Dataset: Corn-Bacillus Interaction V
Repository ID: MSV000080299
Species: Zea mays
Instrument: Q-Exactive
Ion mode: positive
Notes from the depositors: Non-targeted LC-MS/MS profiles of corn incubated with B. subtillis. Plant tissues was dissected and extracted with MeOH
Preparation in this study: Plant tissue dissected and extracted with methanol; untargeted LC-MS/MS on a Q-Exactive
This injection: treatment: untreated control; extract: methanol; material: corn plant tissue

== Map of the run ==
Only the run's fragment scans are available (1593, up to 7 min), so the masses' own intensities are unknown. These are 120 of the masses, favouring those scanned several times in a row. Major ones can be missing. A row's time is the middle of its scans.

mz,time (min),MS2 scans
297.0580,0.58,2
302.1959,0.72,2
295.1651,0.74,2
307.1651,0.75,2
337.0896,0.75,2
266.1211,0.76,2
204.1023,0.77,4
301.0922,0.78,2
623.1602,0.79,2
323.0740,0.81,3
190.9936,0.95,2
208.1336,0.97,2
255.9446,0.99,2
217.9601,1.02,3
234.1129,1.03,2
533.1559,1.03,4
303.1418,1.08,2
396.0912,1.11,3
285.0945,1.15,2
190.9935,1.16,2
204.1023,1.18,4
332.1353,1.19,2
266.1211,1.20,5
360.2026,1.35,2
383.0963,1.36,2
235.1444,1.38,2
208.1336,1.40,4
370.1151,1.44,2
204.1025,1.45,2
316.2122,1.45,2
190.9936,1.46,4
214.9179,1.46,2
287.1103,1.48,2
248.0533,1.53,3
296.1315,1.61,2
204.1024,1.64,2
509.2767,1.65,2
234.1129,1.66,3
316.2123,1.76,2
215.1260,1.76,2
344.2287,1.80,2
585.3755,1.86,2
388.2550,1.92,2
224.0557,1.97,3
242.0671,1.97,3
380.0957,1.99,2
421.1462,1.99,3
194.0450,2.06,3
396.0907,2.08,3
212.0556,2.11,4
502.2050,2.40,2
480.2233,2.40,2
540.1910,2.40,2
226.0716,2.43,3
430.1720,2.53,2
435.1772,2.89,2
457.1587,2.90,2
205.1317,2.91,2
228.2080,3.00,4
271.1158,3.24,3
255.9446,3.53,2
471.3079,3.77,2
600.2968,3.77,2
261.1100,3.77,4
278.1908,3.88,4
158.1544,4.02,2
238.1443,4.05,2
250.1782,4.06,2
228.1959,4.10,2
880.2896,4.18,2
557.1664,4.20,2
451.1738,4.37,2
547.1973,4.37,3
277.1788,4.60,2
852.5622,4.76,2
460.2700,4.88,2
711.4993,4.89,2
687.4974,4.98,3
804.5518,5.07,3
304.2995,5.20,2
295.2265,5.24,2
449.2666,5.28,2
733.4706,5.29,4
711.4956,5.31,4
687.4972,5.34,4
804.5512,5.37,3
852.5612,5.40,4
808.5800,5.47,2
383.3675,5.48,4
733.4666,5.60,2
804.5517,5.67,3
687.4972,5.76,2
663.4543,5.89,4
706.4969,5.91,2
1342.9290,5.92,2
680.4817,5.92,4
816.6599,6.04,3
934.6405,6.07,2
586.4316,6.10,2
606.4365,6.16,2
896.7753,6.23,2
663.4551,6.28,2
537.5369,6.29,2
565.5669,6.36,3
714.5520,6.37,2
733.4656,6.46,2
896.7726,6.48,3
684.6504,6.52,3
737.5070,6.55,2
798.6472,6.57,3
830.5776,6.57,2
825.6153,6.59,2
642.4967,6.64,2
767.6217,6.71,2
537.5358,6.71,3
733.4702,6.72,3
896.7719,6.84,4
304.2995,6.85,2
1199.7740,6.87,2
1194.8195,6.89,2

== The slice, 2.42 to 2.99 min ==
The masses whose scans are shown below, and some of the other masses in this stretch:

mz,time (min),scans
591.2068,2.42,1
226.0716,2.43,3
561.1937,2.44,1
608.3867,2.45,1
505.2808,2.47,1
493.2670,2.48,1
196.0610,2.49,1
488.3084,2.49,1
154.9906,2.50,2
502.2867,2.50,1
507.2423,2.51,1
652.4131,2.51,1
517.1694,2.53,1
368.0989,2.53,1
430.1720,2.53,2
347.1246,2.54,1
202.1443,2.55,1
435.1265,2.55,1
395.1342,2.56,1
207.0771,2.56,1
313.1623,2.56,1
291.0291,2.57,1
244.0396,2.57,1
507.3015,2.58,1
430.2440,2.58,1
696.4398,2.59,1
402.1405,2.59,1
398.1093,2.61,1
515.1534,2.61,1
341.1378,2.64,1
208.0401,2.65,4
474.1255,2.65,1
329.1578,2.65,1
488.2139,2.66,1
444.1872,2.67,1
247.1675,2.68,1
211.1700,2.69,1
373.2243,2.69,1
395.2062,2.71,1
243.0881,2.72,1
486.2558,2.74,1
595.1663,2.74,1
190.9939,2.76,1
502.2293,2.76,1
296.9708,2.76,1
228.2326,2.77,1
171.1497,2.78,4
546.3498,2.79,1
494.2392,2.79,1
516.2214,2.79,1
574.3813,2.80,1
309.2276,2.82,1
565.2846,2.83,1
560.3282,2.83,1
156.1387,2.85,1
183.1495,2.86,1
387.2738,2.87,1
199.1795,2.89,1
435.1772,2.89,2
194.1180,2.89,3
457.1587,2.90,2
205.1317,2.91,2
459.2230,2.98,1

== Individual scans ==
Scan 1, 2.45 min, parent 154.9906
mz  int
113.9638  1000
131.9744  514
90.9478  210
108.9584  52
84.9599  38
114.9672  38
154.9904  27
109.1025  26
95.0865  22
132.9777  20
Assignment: Likely inorganic or metal-containing ion.

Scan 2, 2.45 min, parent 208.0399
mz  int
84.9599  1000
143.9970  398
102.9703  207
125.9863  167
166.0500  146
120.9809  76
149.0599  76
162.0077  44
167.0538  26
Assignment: Likely calcium adduct ion: CaC7H10N3O2+.

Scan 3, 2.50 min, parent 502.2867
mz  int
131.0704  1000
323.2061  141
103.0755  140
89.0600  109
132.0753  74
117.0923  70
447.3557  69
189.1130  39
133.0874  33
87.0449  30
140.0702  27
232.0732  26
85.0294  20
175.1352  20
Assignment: C21H44NO12+; most likely C21H40O12 as [M+NH4]+. No structure assigned.
Annotated peaks:
  89.0600 = C4H9O2+
  103.0755 = C5H11O2+
  131.0704 = C6H11O3+
  323.2061 = C15H31O7+

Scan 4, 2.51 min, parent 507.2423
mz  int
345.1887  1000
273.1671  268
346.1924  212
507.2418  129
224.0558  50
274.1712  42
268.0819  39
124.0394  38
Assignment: Appears at about the same time as scan 3, and together they fit one molecule, C21H40O12, as [M+NH4]+ there and [M+Na]+ here. That would make the ion C21H40NaO12+.
Annotated peaks:
  273.1671 = C12H26NaO5+
  345.1887 = C15H30NaO7+
  507.2418 = C21H40NaO12+ (precursor)

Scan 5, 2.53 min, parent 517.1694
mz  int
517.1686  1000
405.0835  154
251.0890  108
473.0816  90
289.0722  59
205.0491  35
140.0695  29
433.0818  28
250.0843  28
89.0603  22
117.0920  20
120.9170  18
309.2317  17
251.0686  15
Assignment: C24H30NaO11+; most likely C24H30O11 as [M+Na]+. No structure assigned. This scan alone may not settle the call.
Annotated peaks:
  89.0603 = C4H9O2+
  117.0920 = C6H13O2+
  205.0491 = C11H9O4+
  250.0843 = C13H14O5+•
  251.0686 = C14H12NaO3+
  251.0890 = C11H16NaO5+
  289.0722 = C15H13O6+
  405.0835 = C19H17O10+
  517.1686 = C24H30NaO11+ (precursor)

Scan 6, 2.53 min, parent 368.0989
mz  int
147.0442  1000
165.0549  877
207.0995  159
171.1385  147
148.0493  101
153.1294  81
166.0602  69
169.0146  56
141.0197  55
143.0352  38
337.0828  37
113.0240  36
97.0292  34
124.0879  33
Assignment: C16H18NO9+; most likely C16H14O9 as [M+NH4]+. No structure assigned.
Annotated peaks:
  147.0442 = C9H7O2+
  165.0549 = C9H9O3+

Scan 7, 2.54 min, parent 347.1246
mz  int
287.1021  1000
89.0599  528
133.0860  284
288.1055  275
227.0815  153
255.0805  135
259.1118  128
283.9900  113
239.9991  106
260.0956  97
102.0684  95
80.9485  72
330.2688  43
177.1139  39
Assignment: C17H19N2O6+; most likely C17H18N2O6 as [M+H]+. No structure assigned.
Annotated peaks:
  89.0599 = C4H9O2+
  133.0860 = C6H13O3+
  227.0815 = C13H11N2O2+
  287.1021 = C15H15N2O4+ (C2H4O2 lost)

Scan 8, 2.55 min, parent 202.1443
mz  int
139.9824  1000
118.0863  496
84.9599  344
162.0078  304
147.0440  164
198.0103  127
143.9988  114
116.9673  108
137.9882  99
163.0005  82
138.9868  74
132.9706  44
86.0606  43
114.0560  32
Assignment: C10H20NO3+; most likely C10H19NO3 as [M+H]+. No structure assigned. Some main peaks are unassigned, so the spectrum may be mixed.

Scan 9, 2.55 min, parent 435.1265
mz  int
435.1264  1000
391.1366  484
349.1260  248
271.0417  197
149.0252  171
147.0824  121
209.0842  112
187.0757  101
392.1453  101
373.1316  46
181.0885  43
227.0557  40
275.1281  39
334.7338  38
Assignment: C19H24NaO10+; most likely C19H24O10 as [M+Na]+. No structure assigned.
Possible structures for C19H24O10 [M+Na]+ (probability):
  C=CCc1ccc(OC2OC(COC(=O)CC(=O)O)C(O)C(O)C2O)c(OC)c1 (14%)
  none of these (86%)
Annotated peaks:
  187.0757 = C12H11O2+
  227.0557 = C10H11O6+
  271.0417 = C9H12NaO8+
  275.1281 = C16H19O4+
  349.1260 = C16H22NaO7+ (C3H2O3 lost)
  391.1366 = C18H24NaO8+ (CO2 lost)
  435.1264 = C19H24NaO10+ (precursor)

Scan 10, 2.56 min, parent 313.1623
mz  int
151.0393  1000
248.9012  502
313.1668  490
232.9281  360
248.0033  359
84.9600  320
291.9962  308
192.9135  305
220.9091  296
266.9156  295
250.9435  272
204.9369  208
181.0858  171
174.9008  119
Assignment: Ion formula probably C14H26NaO6+. This scan alone may not settle the call. Some main peaks are unassigned, so the spectrum may be mixed.

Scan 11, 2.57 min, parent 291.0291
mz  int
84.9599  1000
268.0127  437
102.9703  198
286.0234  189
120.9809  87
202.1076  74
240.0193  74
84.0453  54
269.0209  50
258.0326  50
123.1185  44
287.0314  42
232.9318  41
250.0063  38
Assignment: Likely calcium adduct ion: CaC11H11N2O5+.

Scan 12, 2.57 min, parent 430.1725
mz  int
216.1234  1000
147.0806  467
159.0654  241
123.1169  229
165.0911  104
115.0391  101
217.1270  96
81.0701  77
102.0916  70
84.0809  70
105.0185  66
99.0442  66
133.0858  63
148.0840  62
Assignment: Comes out with scan 9, and together they fit one molecule, C19H24O10, as [M+Na]+ there and [M+NH4]+ here. The ion is then C19H28NO10+.
Annotated peaks:
  81.0701 = C6H9+
  99.0442 = C5H7O2+
  105.0185 = C3H5O4+
  115.0391 = C5H7O3+
  123.1169 = C9H15+
  133.0858 = C6H13O3+
  147.0806 = C10H11O+
  159.0654 = C7H11O4+
  165.0911 = C10H13O2+
  216.1234 = C10H18NO4+

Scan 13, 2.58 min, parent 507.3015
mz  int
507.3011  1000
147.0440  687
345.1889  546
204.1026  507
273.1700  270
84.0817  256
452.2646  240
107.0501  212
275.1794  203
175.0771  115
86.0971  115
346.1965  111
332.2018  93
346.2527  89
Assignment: Small ions: 107.0501 C7H7O+, 86.0971 C5H12N+, 84.0817 C5H10N+.

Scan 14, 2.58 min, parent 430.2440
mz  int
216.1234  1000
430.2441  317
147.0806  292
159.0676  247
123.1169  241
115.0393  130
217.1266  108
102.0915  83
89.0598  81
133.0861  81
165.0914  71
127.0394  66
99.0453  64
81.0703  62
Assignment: [M+H]+ of C21H35NO8, probably COC(=O)CCC(=O)OCCN1C(C)(C)CC(OC(=O)CCC(=O)OC)CC1(C)C.
Possible structures for C21H35NO8 [M+H]+ (probability):
  COC(=O)CCC(=O)OCCN1C(C)(C)CC(OC(=O)CCC(=O)OC)CC1(C)C (76%)
  none of these (24%)
Annotated peaks:
  81.0703 = C6H9+
  89.0598 = C4H9O2+ (piece *CCC(=O)OC)
  102.0915 = C5H12NO+
  115.0393 = C5H7O3+ (piece *C(=O)CCC(=O)OC)
  123.1169 = C9H15+
  127.0394 = C6H7O3+
  133.0861 = C6H13O3+
  147.0806 = C10H11O+
  159.0676 = C10H9NO+•
  165.0914 = C10H13O2+
  216.1234 = C10H18NO4+
  430.2441 = C21H36NO8+ (precursor)

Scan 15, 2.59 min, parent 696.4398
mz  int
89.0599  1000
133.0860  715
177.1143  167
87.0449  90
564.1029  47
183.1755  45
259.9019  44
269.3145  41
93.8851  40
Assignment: [M+NH4]+ of C30H62O16, probably HO-PEG15-OH, OCCOCCOCCOCCOCCOCCOCCOCCOCCOCCOCCOCCOCCOCCOCCO. Likely class: Organooxygen compounds.
Possible structures for C30H62O16 [M+NH4]+ (probability):
  HO-PEG15-OH, OCCOCCOCCOCCOCCOCCOCCOCCOCCOCCOCCOCCOCCOCCOCCO (88%)
  none of these (12%)
Annotated peaks:
  87.0449 = C4H7O2+
  89.0599 = C4H9O2+ (piece *CCOCCO)
  133.0860 = C6H13O3+ (piece *CCOCCOCCO)
  177.1143 = C11H15NO+•
  183.1755 = C12H23O+

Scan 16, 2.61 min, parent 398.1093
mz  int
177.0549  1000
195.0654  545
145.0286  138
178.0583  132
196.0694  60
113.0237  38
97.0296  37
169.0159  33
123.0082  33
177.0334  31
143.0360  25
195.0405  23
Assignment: Unassigned.

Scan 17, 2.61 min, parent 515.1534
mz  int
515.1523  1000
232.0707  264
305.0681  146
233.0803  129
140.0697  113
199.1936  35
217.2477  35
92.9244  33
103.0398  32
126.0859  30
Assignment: C24H28NaO11+; most likely C24H28O11 as [M+Na]+. No structure assigned.
Possible structures for C24H28O11 [M+Na]+ (probability):
  COc1cc(C=CCO)cc(OC)c1OC1OC(COC(=O)c2ccc(O)cc2)C(O)C(O)C1O (in silico) (22%)
  none of these (78%)
Annotated peaks:
  103.0398 = C4H7O3+
  232.0707 = C11H13NaO4+•
  233.0803 = C13H13O4+
  515.1523 = C24H28NaO11+ (precursor)

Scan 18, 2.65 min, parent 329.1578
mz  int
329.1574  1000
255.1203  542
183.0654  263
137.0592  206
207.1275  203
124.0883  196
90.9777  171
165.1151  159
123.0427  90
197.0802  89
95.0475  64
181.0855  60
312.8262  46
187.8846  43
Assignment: C14H26NaO7+; most likely C14H26O7 as [M+Na]+. No structure assigned. This scan alone may not settle the call.
Annotated peaks:
  95.0475 = C4H8NaO+
  123.0427 = C5H8NaO2+
  137.0592 = C8H9O2+
  255.1203 = C11H20NaO5+ (C3H6O2 lost)
  329.1574 = C14H26NaO7+ (precursor)

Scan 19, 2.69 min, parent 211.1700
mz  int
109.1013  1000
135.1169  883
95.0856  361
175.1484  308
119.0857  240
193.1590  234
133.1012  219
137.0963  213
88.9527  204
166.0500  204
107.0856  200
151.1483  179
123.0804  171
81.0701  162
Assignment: C13H23O2+; most likely C13H22O2 as [M+H]+. No structure assigned.
Annotated peaks:
  81.0701 = C6H9+
  95.0856 = C7H11+
  107.0856 = C8H11+
  109.1013 = C8H13+
  123.0804 = C8H11O+ (C5H12O lost)
  133.1012 = C10H13+
  135.1169 = C10H15+ (C3H8O2 lost)
  137.0963 = C9H13O+ (C4H10O lost)
  151.1483 = C11H19+ (C2H4O2 lost)
  175.1484 = C13H19+ (2 H2O lost)
  193.1590 = C13H21O+ (H2O lost)

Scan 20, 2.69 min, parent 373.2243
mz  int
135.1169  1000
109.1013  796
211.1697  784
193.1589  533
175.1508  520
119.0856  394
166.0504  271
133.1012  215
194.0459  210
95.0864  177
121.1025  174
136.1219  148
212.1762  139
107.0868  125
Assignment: C19H33O7+; most likely C19H32O7 as [M+H]+. No structure assigned. Likely class: Fatty Acyls.
Possible structures for C19H32O7 [M+H]+ (probability):
  CC1=CC(=O)CC(C)(C)C1CCC(C)OC1OC(CO)C(O)C(O)C1O (12%)
  none of these (88%)
Annotated peaks:
  95.0864 = C7H11+
  109.1013 = C8H13+
  119.0856 = C9H11+
  133.1012 = C10H13+
  135.1169 = C10H15+
  193.1589 = C13H21O+
  211.1697 = C13H23O2+

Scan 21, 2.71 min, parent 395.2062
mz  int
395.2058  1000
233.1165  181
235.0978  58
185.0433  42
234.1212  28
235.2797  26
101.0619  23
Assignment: Elutes with scan 20, and together they fit one molecule, C19H32O7, as [M+H]+ there and [M+Na]+ here. [M+Na]+ of C19H32O7; a weak lead is Megastigm-5-en-4-one 9-glucoside, CC1=C(CCC(C)OC2OC(CO)C(O)C(O)C2O)C(C)(C)CCC1=O or something close to it. This ion alone may not settle the call.
Annotated peaks:
  185.0433 = C6H10NaO5+
  233.1165 = C12H18NaO3+
  395.2058 = C19H32NaO7+ (precursor)

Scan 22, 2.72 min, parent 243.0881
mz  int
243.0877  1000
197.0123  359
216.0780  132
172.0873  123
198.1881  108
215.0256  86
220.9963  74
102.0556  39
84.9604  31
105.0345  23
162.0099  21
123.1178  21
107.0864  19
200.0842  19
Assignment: Ion formula probably C12H11N4O2+. This scan alone may not settle the call.

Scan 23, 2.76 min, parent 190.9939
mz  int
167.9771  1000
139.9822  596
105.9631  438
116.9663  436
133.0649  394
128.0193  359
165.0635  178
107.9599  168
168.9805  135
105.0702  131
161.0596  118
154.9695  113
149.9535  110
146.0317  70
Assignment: Likely inorganic or metal-containing ion.

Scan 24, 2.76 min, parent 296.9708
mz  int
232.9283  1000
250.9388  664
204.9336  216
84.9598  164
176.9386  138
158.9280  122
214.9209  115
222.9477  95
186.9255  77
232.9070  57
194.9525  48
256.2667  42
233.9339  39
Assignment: Likely inorganic or metal-containing ion.

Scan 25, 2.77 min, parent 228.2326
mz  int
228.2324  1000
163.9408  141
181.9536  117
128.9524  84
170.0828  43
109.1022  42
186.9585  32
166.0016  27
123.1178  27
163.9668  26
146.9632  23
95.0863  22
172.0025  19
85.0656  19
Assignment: Likely inorganic or metal-containing ion.

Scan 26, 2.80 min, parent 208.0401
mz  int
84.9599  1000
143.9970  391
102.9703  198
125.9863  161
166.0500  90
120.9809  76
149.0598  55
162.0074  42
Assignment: Likely calcium adduct ion: CaC7H10N3O2+.

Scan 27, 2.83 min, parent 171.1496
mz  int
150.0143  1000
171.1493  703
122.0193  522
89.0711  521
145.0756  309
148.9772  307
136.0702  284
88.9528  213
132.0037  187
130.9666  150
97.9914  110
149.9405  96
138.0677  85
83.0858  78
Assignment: Ion formula probably C9H19N2O+. This spectrum alone may not be enough to confirm it. Some main peaks are unassigned, so the spectrum may be mixed.

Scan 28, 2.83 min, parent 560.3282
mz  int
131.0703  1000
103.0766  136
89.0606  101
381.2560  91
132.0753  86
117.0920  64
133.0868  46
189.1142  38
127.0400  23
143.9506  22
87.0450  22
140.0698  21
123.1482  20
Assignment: Ion formula probably C24H50NO13+.
Annotated peaks:
  89.0606 = C4H9O2+
  117.0920 = C6H13O2+
  131.0703 = C6H11O3+
  133.0868 = C6H13O3+

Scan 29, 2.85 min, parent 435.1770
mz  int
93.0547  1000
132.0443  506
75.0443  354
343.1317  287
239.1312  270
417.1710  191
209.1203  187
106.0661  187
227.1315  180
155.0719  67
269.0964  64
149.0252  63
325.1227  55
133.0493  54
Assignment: C21H27N2O8+; most likely C21H26N2O8 as [M+H]+. No structure assigned. Likely class: Benzene and substituted derivatives. This scan alone may not settle the call.
Possible structures for C21H26N2O8 [M+H]+ (probability):
  O=C(Nc1ccc(Cc2ccc(NC(=O)OCC(O)CO)cc2)cc1)OCC(O)CO (in silico) (15%)
  none of these (85%)
Annotated peaks:
  75.0443 = C3H7O2+
  93.0547 = C3H9O3+
  106.0661 = C7H8N+
  132.0443 = C8H6NO+
  209.1203 = C15H15N+•
  227.1315 = C15H17NO+•
  239.1312 = C16H17NO+•

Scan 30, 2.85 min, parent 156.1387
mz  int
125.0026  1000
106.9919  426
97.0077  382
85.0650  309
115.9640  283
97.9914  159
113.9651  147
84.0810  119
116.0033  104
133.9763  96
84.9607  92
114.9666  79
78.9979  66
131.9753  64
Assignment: Ion formula probably C9H18NO+. Possibly formed in the source. Some main peaks are unassigned, so the spectrum may be mixed.

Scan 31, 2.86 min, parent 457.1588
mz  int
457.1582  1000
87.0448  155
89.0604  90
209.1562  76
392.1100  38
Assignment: Appears at about the same time as scan 29, and the two masses fit one molecule, C21H26N2O8, as [M+H]+ there and [M+Na]+ here. That would make the ion C21H26N2NaO8+.
Annotated peaks:
  87.0448 = C4H7O2+
  89.0604 = C4H9O2+
  457.1582 = C21H26N2NaO8+ (precursor)

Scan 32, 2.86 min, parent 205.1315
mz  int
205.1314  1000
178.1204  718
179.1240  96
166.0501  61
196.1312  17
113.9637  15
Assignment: Ion formula probably C10H18N2NaO+.
Annotated peaks:
  178.1204 = C9H17NNaO+ (HCN lost)
  205.1314 = C10H18N2NaO+ (precursor)

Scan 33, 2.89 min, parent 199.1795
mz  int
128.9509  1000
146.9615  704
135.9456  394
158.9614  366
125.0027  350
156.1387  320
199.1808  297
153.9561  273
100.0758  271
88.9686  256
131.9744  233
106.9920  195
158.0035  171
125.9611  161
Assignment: Ion formula probably C11H23N2O+. This spectrum alone may not be enough to confirm it. Some main peaks are unassigned, so the spectrum may be mixed.

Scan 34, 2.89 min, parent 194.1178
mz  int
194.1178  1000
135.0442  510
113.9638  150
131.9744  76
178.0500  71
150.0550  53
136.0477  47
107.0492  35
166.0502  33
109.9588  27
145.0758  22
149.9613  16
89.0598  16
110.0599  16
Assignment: C11H16NO2+; most likely C11H15NO2 as [M+H]+. No structure assigned.
Annotated peaks:
  107.0492 = C7H7O+ (C4H9NO lost)
  135.0442 = C8H7O2+ (C3H9N lost)
  150.0550 = C8H8NO2+ (C3H8 lost)
  194.1178 = C11H16NO2+ (precursor)

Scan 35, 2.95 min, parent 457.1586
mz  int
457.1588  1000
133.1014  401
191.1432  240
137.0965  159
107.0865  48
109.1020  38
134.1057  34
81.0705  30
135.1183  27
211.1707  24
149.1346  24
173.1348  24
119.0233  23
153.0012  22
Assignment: Elutes with scan 29, and the two masses fit one molecule, C21H26N2O8, as [M+H]+ there and [M+Na]+ here. That would make the ion C21H26N2NaO8+.
Annotated peaks:
  81.0705 = C6H9+
  107.0865 = C8H11+
  109.1020 = C8H13+
  133.1014 = C10H13+
  137.0965 = C9H13O+
  191.1432 = C13H19O+
  211.1707 = C13H23O2+
  457.1588 = C21H26N2NaO8+ (precursor)

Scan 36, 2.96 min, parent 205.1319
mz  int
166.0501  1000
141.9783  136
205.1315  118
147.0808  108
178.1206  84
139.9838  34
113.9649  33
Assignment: Ion formula probably C10H18N2NaO+. This scan alone may not settle the call. Some main peaks are unassigned, so the spectrum may be mixed.

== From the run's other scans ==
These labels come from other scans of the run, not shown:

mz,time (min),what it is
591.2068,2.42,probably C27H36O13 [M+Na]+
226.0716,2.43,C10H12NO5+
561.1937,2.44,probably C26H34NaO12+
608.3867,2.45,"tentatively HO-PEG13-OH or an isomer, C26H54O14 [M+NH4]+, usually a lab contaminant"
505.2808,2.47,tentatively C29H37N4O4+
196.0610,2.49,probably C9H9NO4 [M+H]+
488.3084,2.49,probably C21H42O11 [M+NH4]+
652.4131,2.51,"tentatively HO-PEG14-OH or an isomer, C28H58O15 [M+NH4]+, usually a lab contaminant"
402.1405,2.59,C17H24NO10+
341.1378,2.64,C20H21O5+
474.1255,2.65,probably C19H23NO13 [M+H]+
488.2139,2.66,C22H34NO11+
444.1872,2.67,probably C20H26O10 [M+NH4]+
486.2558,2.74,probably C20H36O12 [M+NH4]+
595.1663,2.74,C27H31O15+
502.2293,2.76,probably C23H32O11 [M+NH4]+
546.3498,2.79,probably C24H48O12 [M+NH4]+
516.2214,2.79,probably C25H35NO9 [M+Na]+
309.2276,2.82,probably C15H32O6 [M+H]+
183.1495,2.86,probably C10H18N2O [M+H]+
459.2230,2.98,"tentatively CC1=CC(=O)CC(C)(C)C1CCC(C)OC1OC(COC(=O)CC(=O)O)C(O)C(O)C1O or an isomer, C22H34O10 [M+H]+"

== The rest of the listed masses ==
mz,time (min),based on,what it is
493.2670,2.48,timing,probably [M+Na]+ of the molecule that gives 488.3084 (C21H42O11)
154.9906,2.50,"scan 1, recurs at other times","probably an inorganic or metal-containing ion (perhaps background, or a peak's tail)"
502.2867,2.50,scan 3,probably C21H40O12 [M+NH4]+
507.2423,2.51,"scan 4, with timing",probably [M+Na]+ of the molecule that gives 502.2867 (C21H40O12)
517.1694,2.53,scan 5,probably C24H30O11 [M+Na]+
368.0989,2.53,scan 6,probably C16H14O9 [M+NH4]+
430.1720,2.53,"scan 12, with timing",probably [M+NH4]+ of the molecule that gives 435.1265 (C19H24O10)
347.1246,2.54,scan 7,probably C17H18N2O6 [M+H]+
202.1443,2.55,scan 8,probably C10H19NO3 [M+H]+ (the spectrum may be mixed)
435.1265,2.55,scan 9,probably C19H24O10 [M+Na]+
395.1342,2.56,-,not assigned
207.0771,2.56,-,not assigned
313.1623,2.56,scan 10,tentatively C14H26NaO6+ (the spectrum may be mixed)
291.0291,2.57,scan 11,probably a calcium adduct ion
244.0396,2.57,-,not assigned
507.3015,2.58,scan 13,not assigned
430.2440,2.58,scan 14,"likely COC(=O)CCC(=O)OCCN1C(C)(C)CC(OC(=O)CCC(=O)OC)CC1(C)C, C21H35NO8 [M+H]+, usually a lab contaminant"
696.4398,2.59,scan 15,"likely HO-PEG15-OH, C30H62O16 [M+NH4]+, usually a lab contaminant"
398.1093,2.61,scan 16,not assigned
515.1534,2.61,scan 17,probably C24H28O11 [M+Na]+
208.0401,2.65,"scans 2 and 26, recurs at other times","probably a calcium adduct ion (perhaps background, or a peak's tail)"
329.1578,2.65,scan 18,probably C14H26O7 [M+Na]+
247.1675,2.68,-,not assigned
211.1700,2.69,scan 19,probably C13H22O2 [M+H]+
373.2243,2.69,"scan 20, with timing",probably [M+H]+ of the molecule that gives 395.2062 (tentatively Megastigm-5-en-4-one 9-glucoside or an isomer)
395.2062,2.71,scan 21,"tentatively Megastigm-5-en-4-one 9-glucoside or an isomer, C19H32O7 [M+Na]+"
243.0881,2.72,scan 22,tentatively C12H11N4O2+
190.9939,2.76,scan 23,probably an inorganic or metal-containing ion
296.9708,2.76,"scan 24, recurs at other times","probably an inorganic or metal-containing ion (perhaps background, or a peak's tail)"
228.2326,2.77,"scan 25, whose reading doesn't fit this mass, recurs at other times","not assigned (perhaps background, or a peak's tail)"
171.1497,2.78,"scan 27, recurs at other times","tentatively C9H19N2O+ (the spectrum may be mixed) (perhaps background, or a peak's tail)"
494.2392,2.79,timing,probably [M+H]+ of the molecule that gives 516.2214 (C25H35NO9)
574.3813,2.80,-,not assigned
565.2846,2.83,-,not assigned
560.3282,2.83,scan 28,tentatively C24H50NO13+
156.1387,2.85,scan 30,tentatively C9H18NO+ (the spectrum may be mixed)
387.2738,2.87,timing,probably [2M+Na]+ of the molecule that gives 183.1495 (C10H18N2O)
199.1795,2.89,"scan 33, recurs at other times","tentatively C11H23N2O+ (the spectrum may be mixed) (perhaps background, or a peak's tail)"
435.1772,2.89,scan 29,probably C21H26N2O8 [M+H]+
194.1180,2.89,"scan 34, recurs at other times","probably C11H15NO2 [M+H]+ (perhaps background, or a peak's tail)"
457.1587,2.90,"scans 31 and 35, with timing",probably [M+Na]+ of the molecule that gives 435.1772 (C21H26N2O8)
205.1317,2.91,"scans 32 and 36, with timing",probably [M+Na]+ of the molecule that gives 183.1495 (C10H18N2O)

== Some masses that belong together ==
- At 2.49 min, 2 masses probably come from one molecule, C21H42O11: 488.3084 [M+NH4]+ and 493.2670 [M+Na]+.
- At 2.50 min, 2 masses probably come from one molecule, C21H40O12: 502.2867 [M+NH4]+ and 507.2423 [M+Na]+.
- At 2.55 min, 2 masses probably come from one molecule, C19H24O10: 435.1265 [M+Na]+ and 430.1720 [M+NH4]+.
- At 2.71 min, 2 masses probably come from one molecule, tentatively Megastigm-5-en-4-one 9-glucoside or an isomer (C19H32O7): 395.2062 [M+Na]+ and 373.2243 [M+H]+.
- At 2.79 min, 2 masses probably come from one molecule, C25H35NO9: 516.2214 [M+Na]+ and 494.2392 [M+H]+.
- At 2.86 min, 3 masses probably come from one molecule, C10H18N2O: 183.1495 [M+H]+, 205.1317 [M+Na]+ and 387.2738 [2M+Na]+.
- At 2.89 min, 2 masses probably come from one molecule, C21H26N2O8: 435.1772 [M+H]+ and 457.1587 [M+Na]+.